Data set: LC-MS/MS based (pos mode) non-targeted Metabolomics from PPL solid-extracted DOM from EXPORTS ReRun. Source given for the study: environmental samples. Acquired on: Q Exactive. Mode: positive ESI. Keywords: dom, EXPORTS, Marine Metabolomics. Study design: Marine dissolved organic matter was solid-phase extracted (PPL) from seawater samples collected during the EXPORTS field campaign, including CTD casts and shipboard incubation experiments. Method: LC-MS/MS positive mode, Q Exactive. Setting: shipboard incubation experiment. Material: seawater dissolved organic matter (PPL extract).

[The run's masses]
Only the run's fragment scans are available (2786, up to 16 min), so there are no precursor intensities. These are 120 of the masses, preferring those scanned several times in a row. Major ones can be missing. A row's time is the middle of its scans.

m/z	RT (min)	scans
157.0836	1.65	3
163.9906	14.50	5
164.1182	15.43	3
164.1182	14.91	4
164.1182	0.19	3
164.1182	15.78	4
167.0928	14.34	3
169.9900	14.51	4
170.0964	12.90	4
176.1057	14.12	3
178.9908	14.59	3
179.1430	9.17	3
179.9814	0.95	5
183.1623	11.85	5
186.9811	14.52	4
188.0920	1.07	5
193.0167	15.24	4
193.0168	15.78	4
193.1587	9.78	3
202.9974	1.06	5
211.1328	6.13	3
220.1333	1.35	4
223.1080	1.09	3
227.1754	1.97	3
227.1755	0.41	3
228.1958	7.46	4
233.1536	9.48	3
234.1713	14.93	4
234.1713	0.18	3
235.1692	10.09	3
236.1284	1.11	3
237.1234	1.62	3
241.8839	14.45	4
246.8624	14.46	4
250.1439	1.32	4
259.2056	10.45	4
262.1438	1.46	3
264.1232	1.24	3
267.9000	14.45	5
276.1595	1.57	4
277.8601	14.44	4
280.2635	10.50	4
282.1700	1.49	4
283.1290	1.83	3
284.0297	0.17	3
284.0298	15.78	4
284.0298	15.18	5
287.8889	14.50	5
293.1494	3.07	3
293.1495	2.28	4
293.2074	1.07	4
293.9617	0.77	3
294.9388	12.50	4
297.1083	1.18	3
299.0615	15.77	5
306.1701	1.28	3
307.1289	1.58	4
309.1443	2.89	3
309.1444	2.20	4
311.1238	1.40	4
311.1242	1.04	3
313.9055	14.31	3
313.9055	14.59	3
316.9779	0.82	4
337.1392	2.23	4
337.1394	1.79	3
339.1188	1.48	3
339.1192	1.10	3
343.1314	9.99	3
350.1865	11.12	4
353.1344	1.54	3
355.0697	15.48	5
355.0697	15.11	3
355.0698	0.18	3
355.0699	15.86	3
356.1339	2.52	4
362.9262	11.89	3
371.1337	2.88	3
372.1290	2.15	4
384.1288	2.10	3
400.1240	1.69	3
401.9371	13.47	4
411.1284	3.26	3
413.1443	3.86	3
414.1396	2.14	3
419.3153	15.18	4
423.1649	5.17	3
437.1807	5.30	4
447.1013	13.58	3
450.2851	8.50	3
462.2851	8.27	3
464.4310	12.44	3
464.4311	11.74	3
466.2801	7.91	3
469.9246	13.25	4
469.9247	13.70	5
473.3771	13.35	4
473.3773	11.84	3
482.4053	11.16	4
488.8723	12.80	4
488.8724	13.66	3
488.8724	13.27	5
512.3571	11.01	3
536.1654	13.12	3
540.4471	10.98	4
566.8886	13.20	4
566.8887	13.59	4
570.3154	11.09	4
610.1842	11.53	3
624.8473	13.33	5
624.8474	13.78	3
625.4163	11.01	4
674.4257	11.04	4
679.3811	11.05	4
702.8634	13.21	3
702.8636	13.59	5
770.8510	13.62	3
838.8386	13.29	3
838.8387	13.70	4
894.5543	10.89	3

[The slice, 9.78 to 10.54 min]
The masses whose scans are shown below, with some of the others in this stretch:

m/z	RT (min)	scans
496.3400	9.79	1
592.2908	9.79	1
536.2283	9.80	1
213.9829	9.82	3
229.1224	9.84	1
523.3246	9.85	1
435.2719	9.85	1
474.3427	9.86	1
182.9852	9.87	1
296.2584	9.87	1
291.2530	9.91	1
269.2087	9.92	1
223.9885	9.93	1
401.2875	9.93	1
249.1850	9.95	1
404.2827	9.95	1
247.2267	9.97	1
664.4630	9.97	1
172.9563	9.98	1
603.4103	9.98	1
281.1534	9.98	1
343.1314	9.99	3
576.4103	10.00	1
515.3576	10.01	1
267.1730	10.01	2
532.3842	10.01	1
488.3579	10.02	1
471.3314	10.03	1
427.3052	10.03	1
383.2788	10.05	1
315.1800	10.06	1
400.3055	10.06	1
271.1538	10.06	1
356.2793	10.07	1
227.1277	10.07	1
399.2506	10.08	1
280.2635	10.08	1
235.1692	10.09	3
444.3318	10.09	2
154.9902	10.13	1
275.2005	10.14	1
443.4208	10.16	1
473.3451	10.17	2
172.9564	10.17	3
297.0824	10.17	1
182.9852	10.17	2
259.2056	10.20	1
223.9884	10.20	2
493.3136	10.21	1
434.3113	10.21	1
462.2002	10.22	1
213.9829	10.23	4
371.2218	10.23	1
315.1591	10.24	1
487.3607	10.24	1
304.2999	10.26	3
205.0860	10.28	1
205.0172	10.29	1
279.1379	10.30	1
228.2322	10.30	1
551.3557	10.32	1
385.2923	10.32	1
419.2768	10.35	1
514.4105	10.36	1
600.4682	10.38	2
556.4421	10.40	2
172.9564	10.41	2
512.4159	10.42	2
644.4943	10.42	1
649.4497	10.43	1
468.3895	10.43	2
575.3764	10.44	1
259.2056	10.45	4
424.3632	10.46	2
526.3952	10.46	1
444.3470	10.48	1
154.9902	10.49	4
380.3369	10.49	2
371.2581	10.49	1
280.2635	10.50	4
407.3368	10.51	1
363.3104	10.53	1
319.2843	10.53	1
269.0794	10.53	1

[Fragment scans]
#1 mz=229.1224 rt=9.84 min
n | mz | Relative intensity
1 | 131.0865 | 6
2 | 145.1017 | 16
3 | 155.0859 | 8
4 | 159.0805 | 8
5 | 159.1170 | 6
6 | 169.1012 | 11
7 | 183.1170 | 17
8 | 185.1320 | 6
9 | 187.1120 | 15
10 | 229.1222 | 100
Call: Composition C15H17O2+; not identified further. Estimated probability 0.99.
Peak formulas, by exact mass: m/z 131.0865 C10H11+ (C5H6O2 lost); m/z 145.1017 C11H13+ (C4H4O2 lost); m/z 155.0859 C12H11+ (C3H6O2 lost); m/z 159.0805 C11H11O+ (C4H6O lost); m/z 159.1170 C12H15+ (C3H2O2 lost); m/z 169.1012 C13H13+ (C2H4O2 lost); m/z 183.1170 C14H15+ (CH2O2 lost); m/z 185.1320 C14H17+ (CO2 lost); m/z 187.1120 C13H15O+ (C2H2O lost); m/z 229.1222 C15H17O2+ (precursor)

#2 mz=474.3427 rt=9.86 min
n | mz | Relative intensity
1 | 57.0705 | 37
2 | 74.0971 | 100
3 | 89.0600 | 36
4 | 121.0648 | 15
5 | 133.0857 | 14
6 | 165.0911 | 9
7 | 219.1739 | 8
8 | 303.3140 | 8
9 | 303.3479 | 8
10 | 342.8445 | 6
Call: By mass alone: 121.0648 C8H9O+, 89.0600 C4H9O2+, 74.0971 C4H12N+. No formula scored well. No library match.

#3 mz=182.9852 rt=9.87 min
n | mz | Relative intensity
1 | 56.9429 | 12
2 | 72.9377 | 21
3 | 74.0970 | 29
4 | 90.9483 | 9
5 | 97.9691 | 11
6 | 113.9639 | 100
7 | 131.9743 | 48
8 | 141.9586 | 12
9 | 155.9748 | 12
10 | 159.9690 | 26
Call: Reads as inorganic or metal-containing ion. Estimated probability 0.80.

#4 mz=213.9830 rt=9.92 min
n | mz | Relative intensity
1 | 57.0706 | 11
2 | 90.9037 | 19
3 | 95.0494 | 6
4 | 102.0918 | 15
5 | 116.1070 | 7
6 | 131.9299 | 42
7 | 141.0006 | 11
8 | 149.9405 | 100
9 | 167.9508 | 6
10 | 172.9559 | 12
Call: Reads as inorganic or metal-containing ion. Estimated probability 0.80.

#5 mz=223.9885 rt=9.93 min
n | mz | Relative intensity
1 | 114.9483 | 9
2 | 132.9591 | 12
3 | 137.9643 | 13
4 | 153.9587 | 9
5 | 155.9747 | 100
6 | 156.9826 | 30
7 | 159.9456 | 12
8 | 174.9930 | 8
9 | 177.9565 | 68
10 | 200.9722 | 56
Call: Reads as inorganic or metal-containing ion. Estimated probability 0.80.

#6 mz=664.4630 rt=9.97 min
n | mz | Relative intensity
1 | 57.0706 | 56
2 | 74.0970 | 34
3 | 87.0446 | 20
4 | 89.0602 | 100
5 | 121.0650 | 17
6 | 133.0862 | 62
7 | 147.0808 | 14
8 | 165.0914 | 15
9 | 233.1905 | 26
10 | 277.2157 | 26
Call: Composition C34H66NO11+; not identified further. Estimated probability 1.00.
Peak formulas, by exact mass: m/z 57.0706 C4H9+; m/z 87.0446 C4H7O2+; m/z 89.0602 C4H9O2+; m/z 121.0650 C8H9O+; m/z 133.0862 C6H13O3+; m/z 147.0808 C10H11O+; m/z 165.0914 C10H13O2+; m/z 233.1905 C16H25O+

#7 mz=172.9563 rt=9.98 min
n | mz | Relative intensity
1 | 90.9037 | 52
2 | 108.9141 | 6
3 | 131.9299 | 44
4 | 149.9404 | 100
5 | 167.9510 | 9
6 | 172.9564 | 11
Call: Reads as inorganic or metal-containing ion. Estimated probability 0.80.

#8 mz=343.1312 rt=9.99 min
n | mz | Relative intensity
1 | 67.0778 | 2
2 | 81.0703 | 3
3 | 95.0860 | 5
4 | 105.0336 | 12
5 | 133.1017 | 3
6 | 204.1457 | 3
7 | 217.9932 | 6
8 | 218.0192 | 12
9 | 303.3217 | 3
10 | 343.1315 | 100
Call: By mass alone: 133.1017 C10H13+, 95.0860 C7H11+, 81.0703 C6H9+. No formula scored well. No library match.

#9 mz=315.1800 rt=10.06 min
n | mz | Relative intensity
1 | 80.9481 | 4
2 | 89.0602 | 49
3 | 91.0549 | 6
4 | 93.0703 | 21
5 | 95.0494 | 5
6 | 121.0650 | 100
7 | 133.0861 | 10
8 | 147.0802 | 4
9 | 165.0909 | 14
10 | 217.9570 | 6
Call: Composition C16H27O6+; not identified further. Estimated probability 1.00. Class: Phenol ethers. Possibly formed in the source.
Peak formulas, by exact mass: m/z 89.0602 C4H9O2+; m/z 91.0549 C7H7+; m/z 93.0703 C7H9+; m/z 95.0494 C6H7O+; m/z 121.0650 C8H9O+; m/z 133.0861 C6H13O3+; m/z 147.0802 C10H11O+; m/z 165.0909 C10H13O2+

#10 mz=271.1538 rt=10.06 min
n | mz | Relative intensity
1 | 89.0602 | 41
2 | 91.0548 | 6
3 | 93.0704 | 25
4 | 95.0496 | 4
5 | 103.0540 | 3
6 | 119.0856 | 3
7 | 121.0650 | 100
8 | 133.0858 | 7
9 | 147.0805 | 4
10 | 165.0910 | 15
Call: Composition C14H23O5+; not identified further. Estimated probability 1.00. Class: Phenol ethers. Possibly formed in the source.
Peak formulas, by exact mass: m/z 89.0602 C4H9O2+; m/z 91.0548 C7H7+; m/z 93.0704 C7H9+; m/z 121.0650 C8H9O+; m/z 133.0858 C6H13O3+; m/z 165.0910 C10H13O2+

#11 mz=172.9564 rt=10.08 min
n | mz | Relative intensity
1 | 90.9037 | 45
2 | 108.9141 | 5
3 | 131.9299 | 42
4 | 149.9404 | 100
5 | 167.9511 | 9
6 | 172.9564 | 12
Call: Reads as inorganic or metal-containing ion. Estimated probability 0.80.

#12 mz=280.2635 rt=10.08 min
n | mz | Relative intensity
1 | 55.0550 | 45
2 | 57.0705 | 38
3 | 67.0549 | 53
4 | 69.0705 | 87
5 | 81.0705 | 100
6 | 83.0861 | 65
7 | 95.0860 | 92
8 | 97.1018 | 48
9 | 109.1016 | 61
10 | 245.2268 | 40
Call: Tentatively the lipid FA 18:2 amide (C18H33NO, [M+H]+). Estimated probability 0.66.
Peak formulas, by exact mass: m/z 55.0550 C4H7+; m/z 57.0705 C4H9+; m/z 67.0549 C5H7+; m/z 69.0705 C5H9+; m/z 81.0705 C6H9+; m/z 83.0861 C6H11+; m/z 95.0860 C7H11+; m/z 97.1018 C7H13+; m/z 109.1016 C8H13+; m/z 245.2268 C18H29+ (H2O + NH3 lost)

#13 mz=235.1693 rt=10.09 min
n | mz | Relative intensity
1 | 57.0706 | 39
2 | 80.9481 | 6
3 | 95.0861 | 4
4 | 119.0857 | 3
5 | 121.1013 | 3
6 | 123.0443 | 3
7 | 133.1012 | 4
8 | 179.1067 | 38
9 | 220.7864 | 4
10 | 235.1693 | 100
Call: [M+H]+ of C15H22O2, probably 3,5-Ditert-butyl-4-hydroxybenzaldehyde, CC(C)(C)c1cc(C=O)cc(C(C)(C)C)c1O. Estimated probability 0.85.
Chance of each structure for C15H22O2 [M+H]+: 3,5-Ditert-butyl-4-hydroxybenzaldehyde, CC(C)(C)c1cc(C=O)cc(C(C)(C)C)c1O 0.85; 3,5-Di-tert-butylsalicylaldehyde, CC(C)(C)c1cc(C=O)c(O)c(C(C)(C)C)c1 0.06; something else 0.09
Peak formulas, by exact mass: m/z 57.0706 C4H9+ (piece *C(C)(C)C); m/z 95.0861 C7H11+; m/z 119.0857 C9H11+; m/z 121.1013 C9H13+; m/z 123.0443 C7H7O2+; m/z 133.1012 C10H13+; m/z 179.1067 C11H15O2+ (piece *c1cc(C=O)cc(C(C)(C)C)c1O); m/z 235.1693 C15H23O2+ (precursor)

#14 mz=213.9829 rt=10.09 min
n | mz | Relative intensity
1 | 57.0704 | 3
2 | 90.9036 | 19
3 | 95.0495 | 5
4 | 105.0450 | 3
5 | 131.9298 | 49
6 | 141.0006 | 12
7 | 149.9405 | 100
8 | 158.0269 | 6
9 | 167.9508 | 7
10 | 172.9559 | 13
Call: Reads as inorganic or metal-containing ion. Estimated probability 0.80.

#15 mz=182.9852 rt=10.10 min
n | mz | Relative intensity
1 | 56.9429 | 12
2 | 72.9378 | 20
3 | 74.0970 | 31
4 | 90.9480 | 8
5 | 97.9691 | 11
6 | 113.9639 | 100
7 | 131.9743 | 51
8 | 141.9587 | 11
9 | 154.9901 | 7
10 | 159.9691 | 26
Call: Reads as inorganic or metal-containing ion. Estimated probability 0.80.

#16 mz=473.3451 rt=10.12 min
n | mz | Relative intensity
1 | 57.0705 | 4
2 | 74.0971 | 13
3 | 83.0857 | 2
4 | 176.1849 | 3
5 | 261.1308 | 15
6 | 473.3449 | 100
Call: Ion formula probably C24H50NaO7+. Another ion of the same compound would help confirm this. Estimated probability 0.72.
Peak formulas, by exact mass: m/z 57.0705 C4H9+; m/z 83.0857 C6H11+; m/z 261.1308 C10H22NaO6+; m/z 473.3449 C24H50NaO7+ (precursor)

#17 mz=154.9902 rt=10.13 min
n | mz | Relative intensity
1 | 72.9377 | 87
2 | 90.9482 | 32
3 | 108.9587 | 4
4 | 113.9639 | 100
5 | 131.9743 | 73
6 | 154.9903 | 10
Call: Reads as inorganic or metal-containing ion. Estimated probability 0.80.

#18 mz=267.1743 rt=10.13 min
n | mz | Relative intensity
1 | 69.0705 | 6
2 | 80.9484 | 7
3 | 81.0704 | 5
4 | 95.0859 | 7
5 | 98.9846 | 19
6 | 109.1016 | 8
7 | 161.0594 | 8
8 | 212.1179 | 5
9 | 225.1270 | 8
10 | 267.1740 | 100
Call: Ion formula probably C19H23O+. This spectrum alone may not be enough to confirm it. Estimated probability 0.76.
Peak formulas, by exact mass: m/z 69.0705 C5H9+; m/z 81.0704 C6H9+; m/z 95.0859 C7H11+; m/z 109.1016 C8H13+; m/z 225.1270 C16H17O+ (C3H6 lost); m/z 267.1740 C19H23O+ (precursor)

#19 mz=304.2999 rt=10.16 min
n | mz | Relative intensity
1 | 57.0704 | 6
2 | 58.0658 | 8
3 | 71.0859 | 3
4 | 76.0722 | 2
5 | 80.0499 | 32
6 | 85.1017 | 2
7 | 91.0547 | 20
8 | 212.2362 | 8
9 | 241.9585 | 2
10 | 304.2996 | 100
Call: [M]+ of C21H38N; probably Benzododecinium, CCCCCCCCCCCC[N+](C)(C)Cc1ccccc1 or a near isomer. Estimated probability 0.70.
Peak formulas, by exact mass: m/z 57.0704 C4H9+; m/z 58.0658 C3H8N+; m/z 71.0859 C5H11+; m/z 80.0499 C5H6N+; m/z 85.1017 C6H13+; m/z 91.0547 C7H7+; m/z 304.2996 C21H38N+ (precursor)

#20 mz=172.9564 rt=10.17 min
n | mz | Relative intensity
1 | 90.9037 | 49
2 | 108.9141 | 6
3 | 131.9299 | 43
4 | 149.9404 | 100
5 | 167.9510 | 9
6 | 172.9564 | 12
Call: Reads as inorganic or metal-containing ion. Estimated probability 0.80.

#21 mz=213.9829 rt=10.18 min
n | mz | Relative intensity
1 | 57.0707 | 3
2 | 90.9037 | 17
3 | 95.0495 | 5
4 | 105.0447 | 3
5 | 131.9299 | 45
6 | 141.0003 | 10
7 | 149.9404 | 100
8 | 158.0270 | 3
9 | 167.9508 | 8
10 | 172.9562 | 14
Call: Reads as inorganic or metal-containing ion. A better scan would help confirm this. Estimated probability 0.78.

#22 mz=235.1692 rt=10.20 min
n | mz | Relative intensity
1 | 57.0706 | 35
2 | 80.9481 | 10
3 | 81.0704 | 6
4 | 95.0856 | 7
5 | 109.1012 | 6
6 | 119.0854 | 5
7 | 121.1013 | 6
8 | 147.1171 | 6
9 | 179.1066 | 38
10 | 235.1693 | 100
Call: [M+H]+ of C15H22O2, probably 3,5-Ditert-butyl-4-hydroxybenzaldehyde, CC(C)(C)c1cc(C=O)cc(C(C)(C)C)c1O. Estimated probability 0.78.
Chance of each structure for C15H22O2 [M+H]+: 3,5-Ditert-butyl-4-hydroxybenzaldehyde, CC(C)(C)c1cc(C=O)cc(C(C)(C)C)c1O 0.78; 3,5-Di-tert-butylsalicylaldehyde, CC(C)(C)c1cc(C=O)c(O)c(C(C)(C)C)c1 0.09; something else 0.13
Peak formulas, by exact mass: m/z 57.0706 C4H9+ (piece *C(C)(C)C); m/z 81.0704 C6H9+; m/z 95.0856 C7H11+; m/z 109.1012 C8H13+; m/z 119.0854 C9H11+; m/z 121.1013 C9H13+; m/z 147.1171 C11H15+ (C4H8O2 lost); m/z 179.1066 C11H15O2+ (piece *c1cc(C=O)cc(C(C)(C)C)c1O); m/z 235.1693 C15H23O2+ (precursor)

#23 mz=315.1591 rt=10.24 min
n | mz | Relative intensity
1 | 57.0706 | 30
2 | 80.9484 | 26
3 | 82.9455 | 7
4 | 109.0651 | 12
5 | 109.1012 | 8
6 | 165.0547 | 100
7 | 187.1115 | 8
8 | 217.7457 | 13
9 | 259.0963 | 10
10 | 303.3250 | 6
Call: C19H23O4+; most likely C19H22O4 as [M+H]+. No structure assigned. Estimated probability 0.95.
Peak formulas, by exact mass: m/z 57.0706 C4H9+; m/z 109.0651 C7H9O+; m/z 109.1012 C8H13+; m/z 165.0547 C9H9O3+; m/z 187.1115 C13H15O+; m/z 259.0963 C15H15O4+ (C4H8 lost)

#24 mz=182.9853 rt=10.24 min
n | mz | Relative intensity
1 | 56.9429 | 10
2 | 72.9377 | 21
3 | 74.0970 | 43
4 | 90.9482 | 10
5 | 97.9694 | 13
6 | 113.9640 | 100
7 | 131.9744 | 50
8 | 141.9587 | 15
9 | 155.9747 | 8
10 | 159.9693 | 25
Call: Reads as inorganic or metal-containing ion. Estimated probability 0.80.

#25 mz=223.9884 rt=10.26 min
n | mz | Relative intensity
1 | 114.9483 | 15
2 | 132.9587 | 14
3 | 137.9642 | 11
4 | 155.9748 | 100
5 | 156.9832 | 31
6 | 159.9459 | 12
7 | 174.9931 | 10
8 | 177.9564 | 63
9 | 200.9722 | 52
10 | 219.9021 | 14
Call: Reads as inorganic or metal-containing ion. Estimated probability 0.80.

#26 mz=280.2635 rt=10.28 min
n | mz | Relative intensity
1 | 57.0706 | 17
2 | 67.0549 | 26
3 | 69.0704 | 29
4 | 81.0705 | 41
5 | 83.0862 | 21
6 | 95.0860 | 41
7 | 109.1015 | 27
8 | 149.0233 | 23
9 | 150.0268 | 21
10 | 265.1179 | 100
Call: Composition C18H34NO+; not identified further. Estimated probability 1.00. Class: Fatty Acyls.
Peak formulas, by exact mass: m/z 57.0706 C4H9+; m/z 67.0549 C5H7+; m/z 69.0704 C5H9+; m/z 81.0705 C6H9+; m/z 83.0862 C6H11+; m/z 95.0860 C7H11+; m/z 109.1015 C8H13+

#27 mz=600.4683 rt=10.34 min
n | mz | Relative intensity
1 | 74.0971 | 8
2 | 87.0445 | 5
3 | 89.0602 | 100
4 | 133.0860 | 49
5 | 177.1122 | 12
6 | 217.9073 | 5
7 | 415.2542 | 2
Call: [M+NH4]+ of C30H62O10; probably Polidocanol, CCCCCCCCCCCCOCCOCCOCCOCCOCCOCCOCCOCCOCCO or a near isomer. Estimated probability 0.88. Class: Organooxygen compounds.
Peak formulas, by exact mass: m/z 87.0445 C4H7O2+; m/z 89.0602 C4H9O2+; m/z 133.0860 C6H13O3+; m/z 177.1122 C8H17O4+

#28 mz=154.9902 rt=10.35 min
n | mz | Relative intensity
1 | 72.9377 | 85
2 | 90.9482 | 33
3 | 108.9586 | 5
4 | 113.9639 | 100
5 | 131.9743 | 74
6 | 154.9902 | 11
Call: Reads as inorganic or metal-containing ion. Estimated probability 0.80.

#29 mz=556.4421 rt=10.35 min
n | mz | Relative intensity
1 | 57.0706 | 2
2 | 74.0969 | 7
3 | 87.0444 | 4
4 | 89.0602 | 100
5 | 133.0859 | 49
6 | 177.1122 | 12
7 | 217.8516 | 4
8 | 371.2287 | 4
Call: [M+NH4]+ of C28H58O9; probably Octaethylene glycol monododecyl ether, CCCCCCCCCCCCOCCOCCOCCOCCOCCOCCOCCOCCO or a near isomer. Estimated probability 0.71. Class: Organooxygen compounds.
Peak formulas, by exact mass: m/z 89.0602 C4H9O2+; m/z 133.0859 C6H13O3+; m/z 177.1122 C8H17O4+

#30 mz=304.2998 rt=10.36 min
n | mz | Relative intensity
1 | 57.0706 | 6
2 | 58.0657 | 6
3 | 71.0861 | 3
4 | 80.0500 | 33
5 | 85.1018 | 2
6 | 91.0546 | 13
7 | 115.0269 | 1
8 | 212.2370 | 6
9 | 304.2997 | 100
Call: [M]+ of C21H38N; probably Benzododecinium, CCCCCCCCCCCC[N+](C)(C)Cc1ccccc1 or a near isomer. Estimated probability 0.71.
Peak formulas, by exact mass: m/z 57.0706 C4H9+; m/z 58.0657 C3H8N+; m/z 71.0861 C5H11+; m/z 80.0500 C5H6N+; m/z 85.1018 C6H13+; m/z 91.0546 C7H7+; m/z 212.2370 C14H30N+ (C7H8 lost); m/z 304.2997 C21H38N+ (precursor)

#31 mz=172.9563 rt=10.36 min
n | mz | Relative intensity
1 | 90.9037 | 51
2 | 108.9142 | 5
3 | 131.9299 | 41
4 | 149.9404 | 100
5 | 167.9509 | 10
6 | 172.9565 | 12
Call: Reads as inorganic or metal-containing ion. Estimated probability 0.80.

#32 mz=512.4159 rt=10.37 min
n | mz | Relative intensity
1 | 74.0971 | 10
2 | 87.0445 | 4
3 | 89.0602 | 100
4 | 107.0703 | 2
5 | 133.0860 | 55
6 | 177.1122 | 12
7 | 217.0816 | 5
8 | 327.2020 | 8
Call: [M+NH4]+ of C26H54O8; a weak lead is Dodecylheptaglycol, CCCCCCCCCCCCOCCOCCOCCOCCOCCOCCOCCO or something close to it. Estimated probability 0.67. Class: Organooxygen compounds.
Peak formulas, by exact mass: m/z 89.0602 C4H9O2+; m/z 133.0860 C6H13O3+; m/z 177.1122 C8H17O4+; m/z 327.2020 C14H31O8+

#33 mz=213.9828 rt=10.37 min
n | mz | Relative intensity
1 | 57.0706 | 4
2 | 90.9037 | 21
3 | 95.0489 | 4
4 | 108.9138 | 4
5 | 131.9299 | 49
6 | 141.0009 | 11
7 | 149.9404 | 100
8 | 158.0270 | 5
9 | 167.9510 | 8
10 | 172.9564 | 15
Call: Reads as inorganic or metal-containing ion. Estimated probability 0.80.

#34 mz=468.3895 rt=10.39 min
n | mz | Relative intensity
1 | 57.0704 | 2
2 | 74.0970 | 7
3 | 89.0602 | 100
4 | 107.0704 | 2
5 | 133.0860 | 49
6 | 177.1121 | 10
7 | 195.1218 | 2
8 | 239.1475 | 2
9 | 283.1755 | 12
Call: C24H54NO7+; most likely C24H50O7 as [M+NH4]+. No structure assigned. Estimated probability 0.89. Class: Organooxygen compounds.
Chance of each structure for C24H50O7 [M+NH4]+: Hexaethylene glycol monododecyl ether, CCCCCCCCCCCCOCCOCCOCCOCCOCCOCCO 0.15; CCCCCCCCCCC(C)OCCOCCOCCOCCOCCOCCO (in silico) 0.05; CCCCCCCC(CCCC)OCCOCCOCCOCCOCCOCCO 0.04; something else 0.76
Peak formulas, by exact mass: m/z 283.1755 C12H27O7+

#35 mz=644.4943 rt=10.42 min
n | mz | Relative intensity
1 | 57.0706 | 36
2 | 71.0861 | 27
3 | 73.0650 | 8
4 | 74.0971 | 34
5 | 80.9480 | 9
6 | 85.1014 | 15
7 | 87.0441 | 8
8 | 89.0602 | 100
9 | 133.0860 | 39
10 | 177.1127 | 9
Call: Composition C32H70NO11+; not identified further. Estimated probability 0.99. Class: Organooxygen compounds.
Peak formulas, by exact mass: m/z 57.0706 C4H9+; m/z 71.0861 C5H11+; m/z 73.0650 C4H9O+; m/z 85.1014 C6H13+; m/z 87.0441 C4H7O2+; m/z 89.0602 C4H9O2+; m/z 133.0860 C6H13O3+; m/z 177.1127 C8H17O4+

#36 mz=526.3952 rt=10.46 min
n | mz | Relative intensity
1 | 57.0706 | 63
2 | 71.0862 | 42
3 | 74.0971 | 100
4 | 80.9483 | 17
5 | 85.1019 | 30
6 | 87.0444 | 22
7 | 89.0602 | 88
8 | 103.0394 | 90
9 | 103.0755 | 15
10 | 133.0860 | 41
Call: Composition C26H56NO9+; not identified further. Estimated probability 0.96. Class: Carboxylic acids and derivatives.
Peak formulas, by exact mass: m/z 57.0706 C4H9+; m/z 71.0862 C5H11+; m/z 85.1019 C6H13+; m/z 87.0444 C4H7O2+; m/z 89.0602 C4H9O2+; m/z 103.0394 C4H7O3+; m/z 103.0755 C5H11O2+; m/z 133.0860 C6H13O3+

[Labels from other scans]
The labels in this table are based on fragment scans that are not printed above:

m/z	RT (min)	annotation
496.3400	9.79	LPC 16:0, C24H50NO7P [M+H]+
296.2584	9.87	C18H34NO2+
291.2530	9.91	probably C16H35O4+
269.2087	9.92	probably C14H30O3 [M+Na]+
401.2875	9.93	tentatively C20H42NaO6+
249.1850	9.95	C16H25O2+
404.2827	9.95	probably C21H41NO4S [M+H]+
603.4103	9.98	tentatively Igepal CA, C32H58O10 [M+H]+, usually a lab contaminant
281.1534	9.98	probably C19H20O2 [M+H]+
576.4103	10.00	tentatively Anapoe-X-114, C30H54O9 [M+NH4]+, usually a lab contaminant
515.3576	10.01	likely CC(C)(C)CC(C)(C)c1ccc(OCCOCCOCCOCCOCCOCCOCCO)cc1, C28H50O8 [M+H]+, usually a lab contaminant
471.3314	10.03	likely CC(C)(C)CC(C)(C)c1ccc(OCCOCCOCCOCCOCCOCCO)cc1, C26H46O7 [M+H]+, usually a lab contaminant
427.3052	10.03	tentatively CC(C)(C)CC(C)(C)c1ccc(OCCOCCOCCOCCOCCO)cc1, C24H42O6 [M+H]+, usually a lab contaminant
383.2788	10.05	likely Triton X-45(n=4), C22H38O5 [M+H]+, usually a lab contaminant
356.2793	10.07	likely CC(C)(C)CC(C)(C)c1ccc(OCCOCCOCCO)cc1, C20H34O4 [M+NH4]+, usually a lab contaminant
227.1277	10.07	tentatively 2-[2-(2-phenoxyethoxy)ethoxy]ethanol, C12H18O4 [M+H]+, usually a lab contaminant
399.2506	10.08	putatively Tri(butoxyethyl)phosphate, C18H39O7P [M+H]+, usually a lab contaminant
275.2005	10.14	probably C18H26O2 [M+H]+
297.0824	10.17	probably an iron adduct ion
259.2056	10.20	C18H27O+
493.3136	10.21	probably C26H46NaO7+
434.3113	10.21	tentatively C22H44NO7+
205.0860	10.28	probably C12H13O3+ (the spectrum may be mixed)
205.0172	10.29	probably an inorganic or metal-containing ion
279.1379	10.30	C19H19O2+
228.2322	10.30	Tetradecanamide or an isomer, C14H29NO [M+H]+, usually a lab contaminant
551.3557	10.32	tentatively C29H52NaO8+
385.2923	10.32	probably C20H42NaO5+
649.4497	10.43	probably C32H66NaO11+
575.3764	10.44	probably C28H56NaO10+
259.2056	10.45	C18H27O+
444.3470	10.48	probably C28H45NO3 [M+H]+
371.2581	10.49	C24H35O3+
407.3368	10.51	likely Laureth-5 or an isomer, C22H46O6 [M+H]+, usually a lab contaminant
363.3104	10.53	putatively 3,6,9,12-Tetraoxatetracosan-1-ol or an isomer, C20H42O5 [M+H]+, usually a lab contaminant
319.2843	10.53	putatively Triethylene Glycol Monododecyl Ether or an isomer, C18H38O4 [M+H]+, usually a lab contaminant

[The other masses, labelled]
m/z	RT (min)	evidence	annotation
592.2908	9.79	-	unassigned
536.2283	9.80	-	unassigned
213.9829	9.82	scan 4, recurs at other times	probably an inorganic or metal-containing ion (perhaps background, or a peak's tail)
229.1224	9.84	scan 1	C15H17O2+
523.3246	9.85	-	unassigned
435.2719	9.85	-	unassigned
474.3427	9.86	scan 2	unassigned
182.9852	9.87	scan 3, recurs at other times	probably an inorganic or metal-containing ion (perhaps background, or a peak's tail)
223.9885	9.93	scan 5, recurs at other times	probably an inorganic or metal-containing ion (perhaps background, or a peak's tail)
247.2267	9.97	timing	probably [M+H]+ of the molecule that gives 269.2087 (C14H30O3)
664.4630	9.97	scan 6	C34H66NO11+
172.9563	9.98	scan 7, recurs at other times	probably an inorganic or metal-containing ion (perhaps background, or a peak's tail)
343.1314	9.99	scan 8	unassigned
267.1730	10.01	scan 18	tentatively C19H23O+
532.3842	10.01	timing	probably [M+NH4]+ of the molecule that gives 515.3576 (C28H50O8), usually a lab contaminant
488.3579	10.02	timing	probably [M+NH4]+ of the molecule that gives 471.3314 (C26H46O7), usually a lab contaminant
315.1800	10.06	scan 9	C16H27O6+
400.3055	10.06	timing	probably [M+NH4]+ of the molecule that gives 383.2788 (likely Triton X-45(n=4)), usually a lab contaminant
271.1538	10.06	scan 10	C14H23O5+
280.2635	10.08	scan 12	tentatively FA 18:2 amide, C18H33NO [M+H]+
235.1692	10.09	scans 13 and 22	likely 3,5-Ditert-butyl-4-hydroxybenzaldehyde, C15H22O2 [M+H]+, usually a lab contaminant
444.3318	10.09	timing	probably [M+NH4]+ of the molecule that gives 427.3052 (tentatively CC(C)(C)CC(C)(C)c1ccc(OCCOCCOCCOCCOCCO)cc1), usually a lab contaminant
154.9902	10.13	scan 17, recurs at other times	probably an inorganic or metal-containing ion (perhaps background, or a peak's tail)
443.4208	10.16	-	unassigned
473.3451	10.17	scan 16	tentatively C24H50NaO7+
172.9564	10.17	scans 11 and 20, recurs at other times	probably an inorganic or metal-containing ion (perhaps background, or a peak's tail)
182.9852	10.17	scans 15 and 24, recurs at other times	probably an inorganic or metal-containing ion (perhaps background, or a peak's tail)
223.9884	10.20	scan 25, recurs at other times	probably an inorganic or metal-containing ion (perhaps background, or a peak's tail)
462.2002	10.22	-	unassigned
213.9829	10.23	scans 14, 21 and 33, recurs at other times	probably an inorganic or metal-containing ion (perhaps background, or a peak's tail)
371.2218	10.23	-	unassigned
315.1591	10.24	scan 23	probably C19H22O4 [M+H]+
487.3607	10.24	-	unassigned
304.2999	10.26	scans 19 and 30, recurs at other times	likely Benzododecinium or an isomer, C21H38N [M]+, usually a lab contaminant (perhaps background, or a peak's tail)
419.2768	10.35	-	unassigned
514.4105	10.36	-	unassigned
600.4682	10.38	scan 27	likely Polidocanol or an isomer, C30H62O10 [M+NH4]+, usually a lab contaminant
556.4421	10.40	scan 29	likely Octaethylene glycol monododecyl ether or an isomer, C28H58O9 [M+NH4]+, usually a lab contaminant
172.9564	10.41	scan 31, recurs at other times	probably an inorganic or metal-containing ion (perhaps background, or a peak's tail)
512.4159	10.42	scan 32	tentatively Dodecylheptaglycol or an isomer, C26H54O8 [M+NH4]+, usually a lab contaminant
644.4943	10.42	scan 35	C32H70NO11+, in a PEG-type series, so probably a contaminant
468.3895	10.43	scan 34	probably C24H50O7 [M+NH4]+, in a PEG-type series, so probably a contaminant
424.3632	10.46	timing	probably [M+NH4]+ of the molecule that gives 407.3368 (likely Laureth-5 or an isomer), usually a lab contaminant
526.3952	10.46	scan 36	C26H56NO9+
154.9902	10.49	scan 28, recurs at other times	probably an inorganic or metal-containing ion (perhaps background, or a peak's tail)
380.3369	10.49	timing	probably [M+NH4]+ of the molecule that gives 363.3104 (putatively 3,6,9,12-Tetraoxatetracosan-1-ol or an isomer), usually a lab contaminant
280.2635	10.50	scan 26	C18H34NO+
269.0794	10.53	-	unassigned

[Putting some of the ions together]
- At 9.92 min, 2 masses probably come from one molecule, C14H30O3: 269.2087 [M+Na]+ and 247.2267 [M+H]+.
- At 10.01 min, 2 masses probably come from one molecule, likely CC(C)(C)CC(C)(C)c1ccc(OCCOCCOCCOCCOCCOCCOCCO)cc1 (C28H50O8), usually a lab contaminant: 515.3576 [M+H]+ and 532.3842 [M+NH4]+.
- At 10.03 min, 2 masses probably come from one molecule, likely CC(C)(C)CC(C)(C)c1ccc(OCCOCCOCCOCCOCCOCCO)cc1 (C26H46O7), usually a lab contaminant: 471.3314 [M+H]+ and 488.3579 [M+NH4]+.
- At 10.03 min, 2 masses probably come from one molecule, tentatively CC(C)(C)CC(C)(C)c1ccc(OCCOCCOCCOCCOCCO)cc1 (C24H42O6), usually a lab contaminant: 427.3052 [M+H]+ and 444.3318 [M+NH4]+.
- At 10.05 min, 2 masses probably come from one molecule, likely Triton X-45(n=4) (C22H38O5), usually a lab contaminant: 383.2788 [M+H]+ and 400.3055 [M+NH4]+.
- At 10.51 min, 2 masses probably come from one molecule, likely Laureth-5 or an isomer (C22H46O6), usually a lab contaminant: 407.3368 [M+H]+ and 424.3632 [M+NH4]+.
- At 10.53 min, 2 masses probably come from one molecule, putatively 3,6,9,12-Tetraoxatetracosan-1-ol or an isomer (C20H42O5), usually a lab contaminant: 363.3104 [M+H]+ and 380.3369 [M+NH4]+.